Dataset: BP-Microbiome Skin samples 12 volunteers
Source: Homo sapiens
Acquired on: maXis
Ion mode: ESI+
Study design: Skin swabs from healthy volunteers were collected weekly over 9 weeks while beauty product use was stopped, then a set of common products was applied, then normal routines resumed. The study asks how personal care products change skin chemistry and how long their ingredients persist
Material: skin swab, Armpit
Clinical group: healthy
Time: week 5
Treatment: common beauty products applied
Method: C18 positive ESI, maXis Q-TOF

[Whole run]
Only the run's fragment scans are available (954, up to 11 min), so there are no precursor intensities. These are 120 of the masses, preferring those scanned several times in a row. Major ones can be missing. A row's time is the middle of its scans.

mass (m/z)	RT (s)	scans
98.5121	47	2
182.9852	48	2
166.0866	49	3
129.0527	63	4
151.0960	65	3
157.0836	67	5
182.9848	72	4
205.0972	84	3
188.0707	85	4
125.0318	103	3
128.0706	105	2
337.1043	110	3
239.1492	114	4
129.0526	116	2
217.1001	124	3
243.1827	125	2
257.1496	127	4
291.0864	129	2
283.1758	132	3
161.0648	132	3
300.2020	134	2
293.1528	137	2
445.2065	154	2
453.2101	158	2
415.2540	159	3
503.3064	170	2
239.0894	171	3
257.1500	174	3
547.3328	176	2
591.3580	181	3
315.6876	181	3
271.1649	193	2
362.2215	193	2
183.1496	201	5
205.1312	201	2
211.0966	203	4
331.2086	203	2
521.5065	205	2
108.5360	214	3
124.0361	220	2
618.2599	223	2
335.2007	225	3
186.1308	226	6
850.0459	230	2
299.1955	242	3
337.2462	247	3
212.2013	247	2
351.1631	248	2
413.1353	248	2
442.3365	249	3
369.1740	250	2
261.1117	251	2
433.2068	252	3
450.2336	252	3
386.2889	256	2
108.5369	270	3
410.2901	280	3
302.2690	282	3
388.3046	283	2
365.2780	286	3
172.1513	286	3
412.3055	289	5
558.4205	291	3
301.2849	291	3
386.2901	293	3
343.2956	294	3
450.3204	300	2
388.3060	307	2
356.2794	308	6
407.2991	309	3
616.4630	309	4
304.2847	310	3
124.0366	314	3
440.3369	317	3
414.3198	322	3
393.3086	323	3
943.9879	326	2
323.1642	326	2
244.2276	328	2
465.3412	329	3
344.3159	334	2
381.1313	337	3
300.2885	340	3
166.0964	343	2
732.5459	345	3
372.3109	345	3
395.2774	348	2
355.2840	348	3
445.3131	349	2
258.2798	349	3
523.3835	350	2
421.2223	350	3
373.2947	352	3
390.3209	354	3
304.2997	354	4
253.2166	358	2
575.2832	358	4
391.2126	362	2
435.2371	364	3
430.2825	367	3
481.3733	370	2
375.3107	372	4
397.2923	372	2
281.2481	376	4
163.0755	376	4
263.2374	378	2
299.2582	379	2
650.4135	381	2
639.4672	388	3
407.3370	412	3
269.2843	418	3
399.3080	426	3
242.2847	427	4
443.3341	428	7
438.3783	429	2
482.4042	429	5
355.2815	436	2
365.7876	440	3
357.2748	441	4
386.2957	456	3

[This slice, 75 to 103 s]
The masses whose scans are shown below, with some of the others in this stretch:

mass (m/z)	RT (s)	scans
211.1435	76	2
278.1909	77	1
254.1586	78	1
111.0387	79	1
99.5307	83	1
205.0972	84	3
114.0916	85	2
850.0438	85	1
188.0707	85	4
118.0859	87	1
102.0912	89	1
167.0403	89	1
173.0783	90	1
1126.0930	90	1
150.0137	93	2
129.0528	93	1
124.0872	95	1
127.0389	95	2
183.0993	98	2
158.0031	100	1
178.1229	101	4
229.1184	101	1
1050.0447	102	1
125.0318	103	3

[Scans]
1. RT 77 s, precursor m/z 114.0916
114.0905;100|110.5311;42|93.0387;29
Tentative composition C6H12NO+. A better scan would help confirm this.

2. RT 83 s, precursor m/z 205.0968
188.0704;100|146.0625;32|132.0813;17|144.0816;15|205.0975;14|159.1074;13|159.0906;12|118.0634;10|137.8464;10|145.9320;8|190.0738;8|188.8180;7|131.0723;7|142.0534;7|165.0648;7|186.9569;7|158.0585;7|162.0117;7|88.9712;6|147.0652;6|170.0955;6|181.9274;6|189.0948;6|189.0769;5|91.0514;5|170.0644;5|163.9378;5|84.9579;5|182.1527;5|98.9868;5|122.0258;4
Likely formula C11H12N2O2 ([M+H]+, ion C11H13N2O2+).
Chance of each structure for C11H12N2O2 [M+H]+:
0.25 Tryptophan, NC(Cc1c[nH]c2ccccc12)C(=O)O
0.75 none of these
Fragment ions:
91.0514 C2H7N2O2+
132.0813 C9H10N+ (C2H3NO2 lost)
144.0816 C10H10N+ (CH3NO2 lost)
158.0585 C10H8NO+ (CH5NO lost)
159.0906 C10H11N2+ (CH2O2 lost)
165.0648 C8H9N2O2+ (C3H4 lost)
188.0704 C11H10NO2+ (NH3 lost)
205.0975 C11H13N2O2+ (precursor)

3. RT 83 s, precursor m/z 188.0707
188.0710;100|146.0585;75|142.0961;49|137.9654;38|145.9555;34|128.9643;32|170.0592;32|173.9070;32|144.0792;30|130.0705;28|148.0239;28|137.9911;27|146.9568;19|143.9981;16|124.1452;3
Appears at about the same time as scan 2, and together they fit one molecule, C11H12N2O2, as [M+H]+ there and [M+H-NH3]+ here. So this ion is probably C11H10NO2+.

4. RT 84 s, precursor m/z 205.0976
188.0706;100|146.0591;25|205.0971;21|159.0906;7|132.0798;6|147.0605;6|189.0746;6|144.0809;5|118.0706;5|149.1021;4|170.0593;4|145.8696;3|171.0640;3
Likely Tryptophan, NC(Cc1c[nH]c2ccccc12)C(=O)O (C11H12N2O2, [M+H]+). Class: Indoles and derivatives.
Chance of each structure for C11H12N2O2 [M+H]+:
0.81 Tryptophan, NC(Cc1c[nH]c2ccccc12)C(=O)O
0.19 none of these
Fragment ions:
132.0798 C9H10N+ (C2H3NO2 lost)
144.0809 C10H10N+ (CH3NO2 lost)
146.0591 C9H8NO+ (C2H5NO lost)
159.0906 C10H11N2+ tryptophan immonium
188.0706 C11H10NO2+ (NH3 lost)
205.0971 C11H13N2O2+ (precursor)

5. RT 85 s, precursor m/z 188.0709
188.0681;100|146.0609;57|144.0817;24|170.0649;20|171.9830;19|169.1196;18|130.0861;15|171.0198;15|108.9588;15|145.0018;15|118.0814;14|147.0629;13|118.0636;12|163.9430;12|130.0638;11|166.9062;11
Elutes with scan 4, and the two masses fit one molecule, C11H12N2O2, as [M+H]+ there and [M+H-NH3]+ here. Going by this scan only: Losses from the precursor: C2H2O to 146.0609, CO2 to 144.0817. Low-mass fragments fit 144.0817 C10H10N+. Formula: undetermined. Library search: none.

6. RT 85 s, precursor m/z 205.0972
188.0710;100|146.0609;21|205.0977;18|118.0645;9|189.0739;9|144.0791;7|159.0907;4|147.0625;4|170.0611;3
Likely Tryptophan, NC(Cc1c[nH]c2ccccc12)C(=O)O (C11H12N2O2, [M+H]+).
Chance of each structure for C11H12N2O2 [M+H]+:
0.82 Tryptophan, NC(Cc1c[nH]c2ccccc12)C(=O)O
0.18 none of these
Fragment ions:
118.0645 C8H8N+ (C3H5NO2 lost)
146.0609 C9H8NO+ (C2H5NO lost)
159.0907 C10H11N2+ tryptophan immonium
188.0710 C11H10NO2+ (NH3 lost)
205.0977 C11H13N2O2+ (precursor)

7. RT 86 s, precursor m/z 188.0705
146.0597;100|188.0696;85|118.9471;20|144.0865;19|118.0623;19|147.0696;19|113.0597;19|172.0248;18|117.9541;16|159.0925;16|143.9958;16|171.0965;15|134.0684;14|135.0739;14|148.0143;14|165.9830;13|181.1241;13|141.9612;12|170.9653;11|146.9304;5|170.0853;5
Elutes with scan 4, and the two masses fit one molecule, C11H12N2O2, as [M+H]+ there and [M+H-NH3]+ here. The ion is then C11H10NO2+.

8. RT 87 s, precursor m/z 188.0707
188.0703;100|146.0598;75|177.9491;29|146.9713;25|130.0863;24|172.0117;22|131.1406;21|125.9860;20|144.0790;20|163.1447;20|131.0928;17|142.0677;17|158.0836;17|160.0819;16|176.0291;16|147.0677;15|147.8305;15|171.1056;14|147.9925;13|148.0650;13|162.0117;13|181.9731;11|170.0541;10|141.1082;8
Comes out with scan 4, and the two masses fit one molecule, C11H12N2O2, as [M+H]+ there and [M+H-NH3]+ here. That would make the ion C11H10NO2+.

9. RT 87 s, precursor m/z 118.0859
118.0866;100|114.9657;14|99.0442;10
Tentative composition C5H12NO2+. A better scan would help confirm this.

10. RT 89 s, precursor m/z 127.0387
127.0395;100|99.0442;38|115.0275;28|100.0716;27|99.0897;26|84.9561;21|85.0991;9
Tentative composition C6H7O3+.

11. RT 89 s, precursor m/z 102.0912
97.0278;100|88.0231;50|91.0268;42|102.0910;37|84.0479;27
Tentative composition C5H12NO+. Some main peaks are unassigned, so the spectrum may be mixed.

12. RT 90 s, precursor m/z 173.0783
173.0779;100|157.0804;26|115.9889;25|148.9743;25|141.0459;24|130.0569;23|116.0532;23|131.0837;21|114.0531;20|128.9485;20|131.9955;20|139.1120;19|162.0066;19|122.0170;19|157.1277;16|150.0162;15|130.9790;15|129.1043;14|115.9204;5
The ion is C6H14NaO4+. This ion alone may not settle the call. Some main peaks are unassigned, so the spectrum may be mixed.

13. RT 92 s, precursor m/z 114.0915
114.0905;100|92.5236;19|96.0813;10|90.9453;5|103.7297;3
Likely formula C6H11NO ([M+H]+, ion C6H12NO+).

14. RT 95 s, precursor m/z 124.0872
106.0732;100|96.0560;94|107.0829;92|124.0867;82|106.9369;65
Tentative composition C6H10N3+.

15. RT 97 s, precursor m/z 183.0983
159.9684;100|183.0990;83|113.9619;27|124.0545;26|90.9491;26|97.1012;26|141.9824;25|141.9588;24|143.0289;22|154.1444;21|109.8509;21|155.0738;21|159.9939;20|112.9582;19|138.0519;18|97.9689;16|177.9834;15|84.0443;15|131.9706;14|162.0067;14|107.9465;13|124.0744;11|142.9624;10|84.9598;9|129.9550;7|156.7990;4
Reads as inorganic or metal-containing ion. A better scan would help confirm this.

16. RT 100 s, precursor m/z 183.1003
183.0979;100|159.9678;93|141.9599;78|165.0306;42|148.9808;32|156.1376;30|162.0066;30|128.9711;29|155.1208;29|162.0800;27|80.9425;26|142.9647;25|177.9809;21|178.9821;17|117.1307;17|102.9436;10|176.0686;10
Reads as inorganic or metal-containing ion. A better scan would help confirm this.

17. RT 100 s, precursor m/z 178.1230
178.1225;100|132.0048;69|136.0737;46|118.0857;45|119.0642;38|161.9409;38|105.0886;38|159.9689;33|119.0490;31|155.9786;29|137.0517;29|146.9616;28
Tentative composition C11H16NO+. A better scan would help confirm this. Some main peaks are unassigned, so the spectrum may be mixed.

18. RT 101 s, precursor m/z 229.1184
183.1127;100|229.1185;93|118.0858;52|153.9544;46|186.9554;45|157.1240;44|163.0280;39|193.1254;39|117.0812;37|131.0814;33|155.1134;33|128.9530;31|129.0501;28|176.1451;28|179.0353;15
The ion is C10H17N2O4+. A better scan would help confirm this.

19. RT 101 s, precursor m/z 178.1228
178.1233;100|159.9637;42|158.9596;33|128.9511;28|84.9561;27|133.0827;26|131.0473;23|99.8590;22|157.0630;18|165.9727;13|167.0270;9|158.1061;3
Tentative composition C11H16NO+. A better scan would help confirm this. Some main peaks are unassigned, so the spectrum may be mixed.

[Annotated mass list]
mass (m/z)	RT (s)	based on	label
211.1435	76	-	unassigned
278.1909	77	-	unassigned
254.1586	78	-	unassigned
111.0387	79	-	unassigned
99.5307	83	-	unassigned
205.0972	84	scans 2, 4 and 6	likely Tryptophan, C11H12N2O2 [M+H]+
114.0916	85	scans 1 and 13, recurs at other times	probably C6H11NO [M+H]+ (perhaps background, or a peak's tail)
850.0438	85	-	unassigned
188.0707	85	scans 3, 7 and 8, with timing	probably [M+H-NH3]+ of the molecule that gives 205.0972 (likely Tryptophan)
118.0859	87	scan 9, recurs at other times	tentatively C5H12NO2+ (perhaps background, or a peak's tail)
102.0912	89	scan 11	tentatively C5H12NO+ (the spectrum may be mixed)
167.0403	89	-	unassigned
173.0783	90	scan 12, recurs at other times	probably C6H14NaO4+ (the spectrum may be mixed) (perhaps background, or a peak's tail)
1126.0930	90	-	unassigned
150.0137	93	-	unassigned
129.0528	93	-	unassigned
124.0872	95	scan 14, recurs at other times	tentatively C6H10N3+ (perhaps background, or a peak's tail)
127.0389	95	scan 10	tentatively C6H7O3+
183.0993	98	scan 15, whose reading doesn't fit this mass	unassigned
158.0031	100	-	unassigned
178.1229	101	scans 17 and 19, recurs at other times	tentatively C11H16NO+ (the spectrum may be mixed) (perhaps background, or a peak's tail)
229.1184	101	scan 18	probably C10H17N2O4+
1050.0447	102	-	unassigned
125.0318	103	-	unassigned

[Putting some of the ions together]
- At 84 s, 2 masses probably come from one molecule, likely Tryptophan (C11H12N2O2): 205.0972 [M+H]+ and 188.0707 [M+H-NH3]+.